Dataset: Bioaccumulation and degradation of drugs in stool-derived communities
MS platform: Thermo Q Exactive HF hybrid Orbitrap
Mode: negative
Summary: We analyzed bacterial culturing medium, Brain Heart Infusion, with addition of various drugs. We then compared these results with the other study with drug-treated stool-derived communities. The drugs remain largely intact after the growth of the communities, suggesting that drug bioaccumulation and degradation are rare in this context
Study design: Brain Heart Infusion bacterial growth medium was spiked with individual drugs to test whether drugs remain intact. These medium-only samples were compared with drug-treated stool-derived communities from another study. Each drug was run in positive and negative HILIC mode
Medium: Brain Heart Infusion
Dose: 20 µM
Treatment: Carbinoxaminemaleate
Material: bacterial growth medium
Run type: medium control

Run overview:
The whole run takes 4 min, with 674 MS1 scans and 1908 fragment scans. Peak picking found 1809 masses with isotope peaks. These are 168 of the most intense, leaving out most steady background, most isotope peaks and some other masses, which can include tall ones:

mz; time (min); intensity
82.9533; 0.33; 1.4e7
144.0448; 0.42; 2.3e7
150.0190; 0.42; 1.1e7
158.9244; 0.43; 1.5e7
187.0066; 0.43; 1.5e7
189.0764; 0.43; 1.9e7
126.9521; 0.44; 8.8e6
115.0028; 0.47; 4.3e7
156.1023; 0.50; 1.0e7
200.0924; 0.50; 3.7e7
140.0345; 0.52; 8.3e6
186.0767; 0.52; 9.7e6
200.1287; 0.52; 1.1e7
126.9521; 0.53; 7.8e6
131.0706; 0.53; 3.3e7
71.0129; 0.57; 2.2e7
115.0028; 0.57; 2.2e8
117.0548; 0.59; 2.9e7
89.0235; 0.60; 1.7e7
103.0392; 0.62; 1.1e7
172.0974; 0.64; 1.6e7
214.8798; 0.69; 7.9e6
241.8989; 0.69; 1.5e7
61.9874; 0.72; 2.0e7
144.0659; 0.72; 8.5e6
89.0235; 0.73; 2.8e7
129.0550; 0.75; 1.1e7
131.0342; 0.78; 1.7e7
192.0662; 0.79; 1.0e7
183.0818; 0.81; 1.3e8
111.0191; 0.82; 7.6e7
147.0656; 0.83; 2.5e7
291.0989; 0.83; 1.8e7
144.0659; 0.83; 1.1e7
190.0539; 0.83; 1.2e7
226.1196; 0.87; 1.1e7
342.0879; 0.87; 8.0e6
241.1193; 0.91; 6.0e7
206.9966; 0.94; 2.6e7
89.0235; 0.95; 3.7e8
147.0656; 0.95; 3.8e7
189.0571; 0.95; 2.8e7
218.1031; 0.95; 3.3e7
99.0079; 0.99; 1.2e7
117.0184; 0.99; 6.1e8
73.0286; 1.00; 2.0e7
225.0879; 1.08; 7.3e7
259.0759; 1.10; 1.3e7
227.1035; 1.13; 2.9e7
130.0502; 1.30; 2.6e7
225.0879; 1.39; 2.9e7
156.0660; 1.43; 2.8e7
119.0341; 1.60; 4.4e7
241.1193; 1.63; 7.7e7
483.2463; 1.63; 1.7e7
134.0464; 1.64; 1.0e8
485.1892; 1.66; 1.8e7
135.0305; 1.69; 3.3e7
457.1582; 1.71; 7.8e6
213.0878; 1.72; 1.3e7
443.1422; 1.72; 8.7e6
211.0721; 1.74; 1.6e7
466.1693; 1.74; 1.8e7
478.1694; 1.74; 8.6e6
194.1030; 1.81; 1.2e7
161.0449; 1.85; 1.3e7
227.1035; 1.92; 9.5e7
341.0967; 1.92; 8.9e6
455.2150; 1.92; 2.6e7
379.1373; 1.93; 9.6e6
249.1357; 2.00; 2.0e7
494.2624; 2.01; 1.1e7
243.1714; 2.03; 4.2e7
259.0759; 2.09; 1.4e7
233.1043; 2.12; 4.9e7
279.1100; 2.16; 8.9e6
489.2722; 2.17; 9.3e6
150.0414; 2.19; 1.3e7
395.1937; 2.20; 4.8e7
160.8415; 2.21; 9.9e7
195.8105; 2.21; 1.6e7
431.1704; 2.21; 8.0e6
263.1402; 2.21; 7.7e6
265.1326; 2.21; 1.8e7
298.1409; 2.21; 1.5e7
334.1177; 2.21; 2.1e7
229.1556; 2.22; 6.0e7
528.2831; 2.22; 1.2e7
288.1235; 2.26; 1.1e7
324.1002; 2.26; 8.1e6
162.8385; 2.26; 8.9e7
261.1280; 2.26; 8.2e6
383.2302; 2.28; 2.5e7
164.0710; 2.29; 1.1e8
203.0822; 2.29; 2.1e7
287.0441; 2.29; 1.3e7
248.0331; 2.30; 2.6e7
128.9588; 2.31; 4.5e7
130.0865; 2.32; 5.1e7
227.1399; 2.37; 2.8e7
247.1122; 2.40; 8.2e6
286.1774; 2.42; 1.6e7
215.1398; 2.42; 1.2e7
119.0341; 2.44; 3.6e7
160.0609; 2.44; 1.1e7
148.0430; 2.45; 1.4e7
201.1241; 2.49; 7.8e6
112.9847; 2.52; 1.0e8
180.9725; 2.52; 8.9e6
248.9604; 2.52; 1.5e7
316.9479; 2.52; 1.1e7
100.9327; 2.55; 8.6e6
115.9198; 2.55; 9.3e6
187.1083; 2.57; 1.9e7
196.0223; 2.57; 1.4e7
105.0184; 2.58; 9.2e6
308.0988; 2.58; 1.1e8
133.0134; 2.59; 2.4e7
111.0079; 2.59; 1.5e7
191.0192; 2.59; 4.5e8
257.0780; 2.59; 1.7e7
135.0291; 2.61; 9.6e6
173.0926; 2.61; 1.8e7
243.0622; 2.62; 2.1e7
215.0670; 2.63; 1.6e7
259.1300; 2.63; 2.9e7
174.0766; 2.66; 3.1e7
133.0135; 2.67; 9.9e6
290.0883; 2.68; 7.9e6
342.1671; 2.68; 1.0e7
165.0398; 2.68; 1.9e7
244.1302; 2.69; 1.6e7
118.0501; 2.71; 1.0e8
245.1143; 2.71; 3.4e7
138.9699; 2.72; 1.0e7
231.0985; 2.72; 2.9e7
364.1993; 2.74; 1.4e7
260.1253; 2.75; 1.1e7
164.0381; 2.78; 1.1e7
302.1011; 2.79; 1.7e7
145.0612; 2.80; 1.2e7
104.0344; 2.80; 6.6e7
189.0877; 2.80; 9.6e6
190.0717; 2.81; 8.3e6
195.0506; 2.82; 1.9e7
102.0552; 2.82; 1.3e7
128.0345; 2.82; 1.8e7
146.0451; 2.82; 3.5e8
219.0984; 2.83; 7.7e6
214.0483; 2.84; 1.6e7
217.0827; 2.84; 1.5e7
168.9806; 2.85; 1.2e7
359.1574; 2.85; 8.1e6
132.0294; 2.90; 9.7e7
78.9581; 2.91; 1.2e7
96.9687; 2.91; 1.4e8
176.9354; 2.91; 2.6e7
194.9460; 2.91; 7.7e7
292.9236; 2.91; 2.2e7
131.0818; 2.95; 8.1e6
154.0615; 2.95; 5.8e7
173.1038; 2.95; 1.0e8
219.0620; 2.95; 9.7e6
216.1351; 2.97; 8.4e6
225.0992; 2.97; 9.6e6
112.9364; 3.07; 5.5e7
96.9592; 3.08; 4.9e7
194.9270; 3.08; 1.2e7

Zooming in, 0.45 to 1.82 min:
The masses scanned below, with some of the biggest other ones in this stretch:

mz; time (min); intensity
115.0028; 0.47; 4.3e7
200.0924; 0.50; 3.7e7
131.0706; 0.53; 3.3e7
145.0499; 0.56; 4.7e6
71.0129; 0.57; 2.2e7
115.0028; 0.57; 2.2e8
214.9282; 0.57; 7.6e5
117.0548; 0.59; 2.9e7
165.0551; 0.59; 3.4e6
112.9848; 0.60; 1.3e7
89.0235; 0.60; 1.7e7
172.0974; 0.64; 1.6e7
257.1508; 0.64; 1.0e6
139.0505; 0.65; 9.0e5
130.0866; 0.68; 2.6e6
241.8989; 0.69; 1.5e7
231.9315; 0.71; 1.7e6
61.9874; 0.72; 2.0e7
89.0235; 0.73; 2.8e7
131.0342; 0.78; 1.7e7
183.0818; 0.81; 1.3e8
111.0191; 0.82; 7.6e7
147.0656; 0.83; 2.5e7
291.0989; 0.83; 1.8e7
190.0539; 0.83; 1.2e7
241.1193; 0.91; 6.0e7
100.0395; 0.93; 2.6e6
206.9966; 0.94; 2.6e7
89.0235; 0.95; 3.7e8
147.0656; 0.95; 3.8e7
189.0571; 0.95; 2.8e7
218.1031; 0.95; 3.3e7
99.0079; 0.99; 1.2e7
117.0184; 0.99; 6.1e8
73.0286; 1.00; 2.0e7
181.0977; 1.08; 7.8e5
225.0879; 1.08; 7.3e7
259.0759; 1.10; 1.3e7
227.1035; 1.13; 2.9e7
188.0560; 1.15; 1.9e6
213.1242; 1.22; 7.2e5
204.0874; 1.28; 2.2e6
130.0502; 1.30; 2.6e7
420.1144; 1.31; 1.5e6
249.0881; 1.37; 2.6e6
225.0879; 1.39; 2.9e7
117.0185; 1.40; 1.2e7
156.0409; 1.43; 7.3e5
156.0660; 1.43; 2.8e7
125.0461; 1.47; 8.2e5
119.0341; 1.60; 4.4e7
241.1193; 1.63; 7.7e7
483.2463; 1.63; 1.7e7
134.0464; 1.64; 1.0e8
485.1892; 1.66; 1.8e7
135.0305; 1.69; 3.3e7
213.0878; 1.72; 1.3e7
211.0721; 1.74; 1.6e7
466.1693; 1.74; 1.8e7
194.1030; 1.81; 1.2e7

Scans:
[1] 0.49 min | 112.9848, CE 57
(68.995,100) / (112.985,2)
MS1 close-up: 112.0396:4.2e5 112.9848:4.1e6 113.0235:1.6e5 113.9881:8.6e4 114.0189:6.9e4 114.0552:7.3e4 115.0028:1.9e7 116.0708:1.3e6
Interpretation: Tentatively Trifluoroacetic acid, O=C(O)C(F)(F)F (C2HF3O2, [M-H]-). Confidence 0.60.
Structure candidates for C2HF3O2 [M-H]-, most likely first: Trifluoroacetic acid, O=C(O)C(F)(F)F: 0.60; not listed: 0.40
Peak formulas, by exact mass: m/z 68.995 CF3- (CO2 lost); m/z 112.985 C2F3O2- (precursor)

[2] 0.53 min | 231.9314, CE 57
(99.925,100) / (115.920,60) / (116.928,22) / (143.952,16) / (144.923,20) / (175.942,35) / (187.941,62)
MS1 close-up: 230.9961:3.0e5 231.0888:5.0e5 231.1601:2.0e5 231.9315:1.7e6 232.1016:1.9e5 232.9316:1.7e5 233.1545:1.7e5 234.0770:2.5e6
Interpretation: Likely inorganic or metal-containing ion. Confidence 0.80.

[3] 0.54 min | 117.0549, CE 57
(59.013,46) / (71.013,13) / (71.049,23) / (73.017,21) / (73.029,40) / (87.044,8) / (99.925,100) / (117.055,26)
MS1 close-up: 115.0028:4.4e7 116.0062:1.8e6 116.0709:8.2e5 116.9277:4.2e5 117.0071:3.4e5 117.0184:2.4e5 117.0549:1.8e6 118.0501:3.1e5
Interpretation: Ion formula C5H9O3-; adduct and structure open. Confidence 0.99.
Peak formulas, by exact mass: m/z 59.013 C2H3O2- (C3H6O lost); m/z 71.013 C3H3O2- (C2H6O lost); m/z 71.049 C4H7O- (CH2O2 lost); m/z 73.029 C3H5O2- (C2H4O lost); m/z 87.044 C4H7O2- (CH2O lost); m/z 117.055 C5H9O3- (precursor)

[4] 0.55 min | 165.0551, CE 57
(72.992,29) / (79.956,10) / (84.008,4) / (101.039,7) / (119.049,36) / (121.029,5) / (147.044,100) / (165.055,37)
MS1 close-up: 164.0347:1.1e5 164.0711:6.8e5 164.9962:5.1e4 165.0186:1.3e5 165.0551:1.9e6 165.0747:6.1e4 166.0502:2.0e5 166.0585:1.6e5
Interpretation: Ion formula C9H9O3-; adduct and structure open. Confidence 1.00.
Peak formulas, by exact mass: m/z 72.992 C2HO3- (C7H8 lost); m/z 101.039 C8H5- (CH2O2 + H2O lost); m/z 119.049 C8H7O- (CH2O2 lost); m/z 121.029 C7H5O2- (C2H4O lost); m/z 147.044 C9H7O2- (H2O lost); m/z 165.055 C9H9O3- (precursor)

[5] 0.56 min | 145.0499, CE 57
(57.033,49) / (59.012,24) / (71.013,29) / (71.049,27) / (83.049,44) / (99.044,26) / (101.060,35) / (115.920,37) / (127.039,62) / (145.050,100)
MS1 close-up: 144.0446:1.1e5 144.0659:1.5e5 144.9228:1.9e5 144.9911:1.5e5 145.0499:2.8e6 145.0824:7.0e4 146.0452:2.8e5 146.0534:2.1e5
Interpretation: Ion formula C6H9O4-; adduct and structure open. Confidence 0.99.
Peak formulas, by exact mass: m/z 57.033 C3H5O- (C3H4O3 lost); m/z 59.012 C2H3O2- (C4H6O2 lost); m/z 71.013 C3H3O2- (C3H6O2 lost); m/z 71.049 C4H7O- (C2H2O3 lost); m/z 83.049 C5H7O- (CH2O3 lost); m/z 99.044 C5H7O2- (CH2O2 lost); m/z 101.060 C5H9O2- (CO2 lost); m/z 127.039 C6H7O3- (H2O lost); m/z 145.050 C6H9O4- (precursor)

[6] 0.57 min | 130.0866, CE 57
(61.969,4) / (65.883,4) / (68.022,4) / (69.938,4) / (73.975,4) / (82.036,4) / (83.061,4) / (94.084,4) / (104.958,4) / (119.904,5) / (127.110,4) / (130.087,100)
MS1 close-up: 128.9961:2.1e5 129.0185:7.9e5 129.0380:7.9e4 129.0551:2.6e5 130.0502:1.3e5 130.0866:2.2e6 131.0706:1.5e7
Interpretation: Ion formula C6H12NO2-; adduct and structure open. May be an in-source fragment.

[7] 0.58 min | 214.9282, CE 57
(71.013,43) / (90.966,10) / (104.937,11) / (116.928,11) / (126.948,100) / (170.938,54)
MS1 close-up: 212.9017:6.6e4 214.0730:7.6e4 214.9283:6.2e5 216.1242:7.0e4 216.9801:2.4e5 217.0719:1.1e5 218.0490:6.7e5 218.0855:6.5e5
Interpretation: Likely inorganic or metal-containing ion. Confidence 0.80.

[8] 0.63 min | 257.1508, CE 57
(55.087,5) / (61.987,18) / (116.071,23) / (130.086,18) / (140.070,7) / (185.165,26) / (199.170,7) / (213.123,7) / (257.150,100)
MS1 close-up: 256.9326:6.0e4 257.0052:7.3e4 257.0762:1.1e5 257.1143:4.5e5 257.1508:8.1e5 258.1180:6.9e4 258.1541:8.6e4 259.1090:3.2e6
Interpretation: Ion formula C12H21N2O4-; adduct and structure open. Confidence 0.99. Class: Carboxylic acids and derivatives.
Peak formulas, by exact mass: m/z 116.071 C5H10NO2-; m/z 130.086 C6H12NO2-; m/z 140.070 C7H10NO2-; m/z 185.165 C10H21N2O- (C2O3 lost); m/z 213.123 C10H17N2O3- (C2H4O lost); m/z 257.150 C12H21N2O4- (precursor)

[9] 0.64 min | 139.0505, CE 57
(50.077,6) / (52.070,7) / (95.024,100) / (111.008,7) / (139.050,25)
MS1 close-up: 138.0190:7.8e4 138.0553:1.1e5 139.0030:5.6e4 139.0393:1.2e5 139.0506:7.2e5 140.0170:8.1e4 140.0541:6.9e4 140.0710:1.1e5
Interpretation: C6H7N2O2-; most likely C6H8N2O2 as [M-H]-. No structure assigned. Confidence 0.90.
Peak formulas, by exact mass: m/z 95.024 C4H3N2O- (C2H4O lost); m/z 139.050 C6H7N2O2- (precursor)

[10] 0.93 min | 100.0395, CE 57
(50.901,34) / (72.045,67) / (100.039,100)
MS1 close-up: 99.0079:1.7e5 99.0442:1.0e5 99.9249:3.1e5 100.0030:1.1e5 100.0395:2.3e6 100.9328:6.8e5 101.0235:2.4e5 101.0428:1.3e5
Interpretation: Ion formula C4H6NO2-; adduct and structure open. May be an in-source fragment. Confidence 0.93.
Peak formulas, by exact mass: m/z 72.045 C3H6NO- (CO lost); m/z 100.039 C4H6NO2- (precursor)

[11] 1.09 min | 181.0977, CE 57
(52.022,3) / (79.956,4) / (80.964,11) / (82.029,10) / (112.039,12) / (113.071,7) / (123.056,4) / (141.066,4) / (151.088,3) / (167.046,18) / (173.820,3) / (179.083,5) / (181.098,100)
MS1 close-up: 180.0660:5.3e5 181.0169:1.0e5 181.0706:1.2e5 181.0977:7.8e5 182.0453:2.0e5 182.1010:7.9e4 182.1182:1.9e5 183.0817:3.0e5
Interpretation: Best ion formula, uncertain: C9H13N2O2-. May be an in-source fragment.

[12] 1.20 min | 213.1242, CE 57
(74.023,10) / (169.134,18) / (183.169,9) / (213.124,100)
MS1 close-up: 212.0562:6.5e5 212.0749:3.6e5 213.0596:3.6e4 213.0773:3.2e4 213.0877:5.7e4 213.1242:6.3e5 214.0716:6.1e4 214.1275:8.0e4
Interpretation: C10H17N2O3-; most likely C10H18N2O3 as [M-H]-. No structure assigned. Confidence 0.83. Class: Carboxylic acids and derivatives.
Structure candidates for C10H18N2O3 [M-H]-, most likely first: Dethiobiotin, CC1NC(=O)NC1CCCCCC(=O)O: 0.09; CN1CCC(CC(=O)NCC(=O)O)CC1 (in silico): 0.07; not listed: 0.84
Peak formulas, by exact mass: m/z 74.023 C2H4NO2-; m/z 169.134 C9H17N2O- (CO2 lost); m/z 213.124 C10H17N2O3- (precursor)

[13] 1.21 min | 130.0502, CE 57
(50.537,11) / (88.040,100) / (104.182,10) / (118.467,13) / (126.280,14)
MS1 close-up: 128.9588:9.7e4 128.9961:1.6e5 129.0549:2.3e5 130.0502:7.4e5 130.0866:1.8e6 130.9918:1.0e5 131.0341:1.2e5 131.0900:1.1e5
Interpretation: Ion formula C5H8NO3-; adduct and structure open. This scan alone may not settle the call. Confidence 0.98. The spectrum may be mixed.
Structure candidates for C5H9NO3 [M-H]-, most likely first: N-acetylalanine, CC(=O)NC(C)C(=O)O: 0.20; N-Acetyl-beta-alanine, CC(=O)NCCC(=O)O: 0.07; not listed: 0.73
Peak formulas, by exact mass: m/z 88.040 C3H6NO2- (C2H2O lost)

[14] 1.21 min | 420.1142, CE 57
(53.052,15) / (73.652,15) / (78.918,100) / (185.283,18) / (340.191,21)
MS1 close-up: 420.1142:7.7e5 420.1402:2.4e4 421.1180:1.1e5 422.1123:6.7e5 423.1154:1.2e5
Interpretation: Best ion formula, uncertain: C17H23BrN7O-. This scan alone may not settle the call. Confidence 0.80.
Peak formulas, by exact mass: m/z 78.918 Br-

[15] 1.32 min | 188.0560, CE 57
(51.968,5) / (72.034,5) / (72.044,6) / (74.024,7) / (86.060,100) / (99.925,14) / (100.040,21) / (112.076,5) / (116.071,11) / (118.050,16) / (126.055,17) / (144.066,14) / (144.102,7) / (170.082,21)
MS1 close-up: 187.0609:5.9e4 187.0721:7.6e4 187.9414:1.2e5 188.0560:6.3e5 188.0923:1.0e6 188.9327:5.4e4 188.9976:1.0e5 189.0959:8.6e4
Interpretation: Ion formula C7H10NO5-; adduct and structure open. Confidence 1.00. Class: Carboxylic acids and derivatives.
Peak formulas, by exact mass: m/z 72.044 C3H6NO-; m/z 74.024 C2H4NO2-; m/z 86.060 C4H8NO-; m/z 100.040 C4H6NO2- (C3H4O3 lost); m/z 116.071 C5H10NO2- (C2O3 lost); m/z 118.050 C4H8NO3- (C3H2O2 lost); m/z 126.055 C6H8NO2- (CH2O3 lost); m/z 144.066 C6H10NO3- (CO2 lost)

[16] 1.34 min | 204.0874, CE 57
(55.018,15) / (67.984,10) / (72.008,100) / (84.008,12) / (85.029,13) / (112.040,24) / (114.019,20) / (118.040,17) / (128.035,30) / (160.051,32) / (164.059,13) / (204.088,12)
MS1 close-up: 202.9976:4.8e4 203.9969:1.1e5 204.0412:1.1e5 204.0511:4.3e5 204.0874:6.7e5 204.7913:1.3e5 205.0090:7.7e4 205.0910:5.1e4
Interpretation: Ion formula C8H14NO5-; adduct and structure open. Confidence 0.98.
Peak formulas, by exact mass: m/z 55.018 C3H3O-; m/z 72.008 C2H2NO2-; m/z 84.008 C3H2NO2-; m/z 85.029 C4H5O2-; m/z 112.040 C5H6NO2- (C3H8O3 lost); m/z 114.019 C4H4NO3- (C4H10O2 lost); m/z 128.035 C5H6NO3- (C3H8O2 lost); m/z 204.088 C8H14NO5- (precursor)

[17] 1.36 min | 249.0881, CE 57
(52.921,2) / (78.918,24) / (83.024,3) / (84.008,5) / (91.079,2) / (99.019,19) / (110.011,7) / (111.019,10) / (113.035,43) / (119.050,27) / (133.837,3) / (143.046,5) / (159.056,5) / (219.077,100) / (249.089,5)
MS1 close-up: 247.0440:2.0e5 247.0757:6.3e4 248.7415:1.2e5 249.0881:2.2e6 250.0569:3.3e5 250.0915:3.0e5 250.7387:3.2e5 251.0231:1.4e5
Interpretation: Ion formula C12H13N2O4-; adduct and structure open. Confidence 0.99. Class: Carboxylic acids and derivatives.
Peak formulas, by exact mass: m/z 84.008 C3H2NO2-; m/z 99.019 C3H3N2O2-; m/z 111.019 C4H3N2O2-; m/z 113.035 C4H5N2O2-; m/z 119.050 C8H7O-; m/z 143.046 C5H7N2O3-; m/z 159.056 C9H7N2O- (C3H6O3 lost); m/z 219.077 C11H11N2O3- (CH2O lost); m/z 249.089 C12H13N2O4- (precursor)

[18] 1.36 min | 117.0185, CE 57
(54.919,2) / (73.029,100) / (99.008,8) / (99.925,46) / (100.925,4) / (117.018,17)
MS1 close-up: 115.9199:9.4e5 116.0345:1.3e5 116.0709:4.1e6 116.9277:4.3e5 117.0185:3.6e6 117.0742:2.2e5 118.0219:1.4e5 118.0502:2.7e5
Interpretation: C4H5O4-; most likely C4H6O4 as [M-H]-. No structure assigned. Confidence 0.99.
Structure candidates for C4H6O4 [M-H]-, most likely first: Succinic acid, O=C(O)CCC(=O)O: 0.38; not listed: 0.62
Peak formulas, by exact mass: m/z 73.029 C3H5O2- (CO2 lost); m/z 99.008 C4H3O3- (H2O lost); m/z 117.018 C4H5O4- (precursor)

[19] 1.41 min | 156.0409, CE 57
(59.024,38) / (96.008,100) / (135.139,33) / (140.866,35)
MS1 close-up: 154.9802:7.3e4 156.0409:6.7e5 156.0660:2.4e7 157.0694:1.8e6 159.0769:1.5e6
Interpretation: Ion formula C5H6N3O3-; adduct and structure open. Confidence 0.91.
Peak formulas, by exact mass: m/z 96.008 C4H2NO2- (CH4N2O lost)

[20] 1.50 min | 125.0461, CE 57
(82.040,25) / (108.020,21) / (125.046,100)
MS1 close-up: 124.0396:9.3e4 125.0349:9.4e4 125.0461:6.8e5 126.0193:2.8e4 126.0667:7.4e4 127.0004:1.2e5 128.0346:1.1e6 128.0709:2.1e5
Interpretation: C4H5N4O-; most likely C4H6N4O as [M-H]-. No structure assigned. Confidence 0.98.
Structure candidates for C4H6N4O [M-H]-, most likely first: 5-Aminoimidazole-4-carboxamide, NC(=O)c1nc[nH]c1N: 0.22; not listed: 0.78
Peak formulas, by exact mass: m/z 82.040 C3H4N3- (HNCO lost); m/z 108.020 C4H2N3O- (NH3 lost); m/z 125.046 C4H5N4O- (precursor)

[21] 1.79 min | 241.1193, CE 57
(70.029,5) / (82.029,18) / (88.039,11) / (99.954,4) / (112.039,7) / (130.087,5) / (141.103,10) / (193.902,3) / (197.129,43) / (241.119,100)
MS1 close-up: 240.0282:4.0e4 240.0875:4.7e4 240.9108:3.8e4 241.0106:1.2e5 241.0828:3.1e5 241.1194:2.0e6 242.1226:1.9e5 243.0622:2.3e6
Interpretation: C11H17N2O4-; most likely C11H18N2O4 as [M-H]-. No structure assigned. Confidence 0.99. Class: Carboxylic acids and derivatives.
Structure candidates for C11H18N2O4 [M-H]-, most likely first: Pyroglutamylleucine, CC(C)CC(NC(=O)C1CCC(=O)N1)C(=O)O: 0.28; PyroglutamylIsoleucine, CCC(C)C(NC(=O)C1CCC(=O)N1)C(=O)O: 0.10; not listed: 0.62
Peak formulas, by exact mass: m/z 70.029 C3H4NO-; m/z 82.029 C4H4NO-; m/z 88.039 C3H6NO2-; m/z 112.039 C5H6NO2-; m/z 130.087 C6H12NO2-; m/z 141.103 C7H13N2O-; m/z 197.129 C10H17N2O2- (CO2 lost); m/z 241.119 C11H17N2O4- (precursor)

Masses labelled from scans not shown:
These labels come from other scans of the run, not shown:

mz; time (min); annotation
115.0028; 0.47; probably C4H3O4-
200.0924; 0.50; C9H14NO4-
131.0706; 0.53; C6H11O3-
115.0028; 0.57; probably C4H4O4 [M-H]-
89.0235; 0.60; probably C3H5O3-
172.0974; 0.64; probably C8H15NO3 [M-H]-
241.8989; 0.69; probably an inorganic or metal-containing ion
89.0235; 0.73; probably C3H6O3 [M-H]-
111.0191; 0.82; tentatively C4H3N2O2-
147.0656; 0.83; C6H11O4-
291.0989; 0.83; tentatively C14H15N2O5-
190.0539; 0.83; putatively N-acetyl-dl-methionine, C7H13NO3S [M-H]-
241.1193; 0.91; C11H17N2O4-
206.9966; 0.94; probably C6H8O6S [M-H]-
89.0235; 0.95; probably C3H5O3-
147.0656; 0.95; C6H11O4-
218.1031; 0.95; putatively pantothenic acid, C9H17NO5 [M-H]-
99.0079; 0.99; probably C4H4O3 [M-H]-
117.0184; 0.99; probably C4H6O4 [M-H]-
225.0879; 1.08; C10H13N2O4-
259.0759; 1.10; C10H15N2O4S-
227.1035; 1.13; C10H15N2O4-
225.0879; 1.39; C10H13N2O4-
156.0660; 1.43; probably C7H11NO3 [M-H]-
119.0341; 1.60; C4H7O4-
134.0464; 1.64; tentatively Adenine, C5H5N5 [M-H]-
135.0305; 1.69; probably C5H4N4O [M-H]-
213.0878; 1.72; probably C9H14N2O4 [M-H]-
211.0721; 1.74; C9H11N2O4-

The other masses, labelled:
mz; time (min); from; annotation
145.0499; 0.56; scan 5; C6H9O4-
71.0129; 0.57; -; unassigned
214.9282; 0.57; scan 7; probably an inorganic or metal-containing ion
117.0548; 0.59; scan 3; C5H9O3-
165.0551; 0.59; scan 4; C9H9O3-
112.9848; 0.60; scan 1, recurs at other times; tentatively Trifluoroacetic acid, C2HF3O2 [M-H]-, usually a lab contaminant (perhaps background, or a peak's tail)
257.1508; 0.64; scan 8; C12H21N2O4-
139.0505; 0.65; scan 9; probably C6H8N2O2 [M-H]-
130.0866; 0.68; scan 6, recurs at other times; probably C6H12NO2- (perhaps background, or a peak's tail)
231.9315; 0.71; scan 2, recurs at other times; probably an inorganic or metal-containing ion (perhaps background, or a peak's tail)
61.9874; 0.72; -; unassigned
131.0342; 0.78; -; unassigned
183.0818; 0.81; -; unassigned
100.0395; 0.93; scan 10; probably C4H6NO2-
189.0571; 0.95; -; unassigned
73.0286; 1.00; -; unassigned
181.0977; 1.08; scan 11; tentatively C9H13N2O2-
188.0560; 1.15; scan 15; C7H10NO5-
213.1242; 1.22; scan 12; probably C10H18N2O3 [M-H]-
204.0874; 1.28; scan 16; C8H14NO5-
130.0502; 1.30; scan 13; probably C5H8NO3- (the spectrum may be mixed)
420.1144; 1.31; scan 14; tentatively C17H23BrN7O-
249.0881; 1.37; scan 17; C12H13N2O4-
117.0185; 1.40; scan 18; probably C4H6O4 [M-H]-
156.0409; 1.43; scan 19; C5H6N3O3-
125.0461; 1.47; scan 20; probably C4H6N4O [M-H]-
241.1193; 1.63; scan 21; probably C11H18N2O4 [M-H]-
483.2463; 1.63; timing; probably [2M-H]- of the molecule that gives 241.1193 (C11H18N2O4)
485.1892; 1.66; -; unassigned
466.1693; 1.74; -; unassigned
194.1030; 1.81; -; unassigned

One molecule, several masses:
- At 1.63 min, 2 masses probably come from one molecule, C11H18N2O4: 241.1193 [M-H]- and 483.2463 [2M-H]-.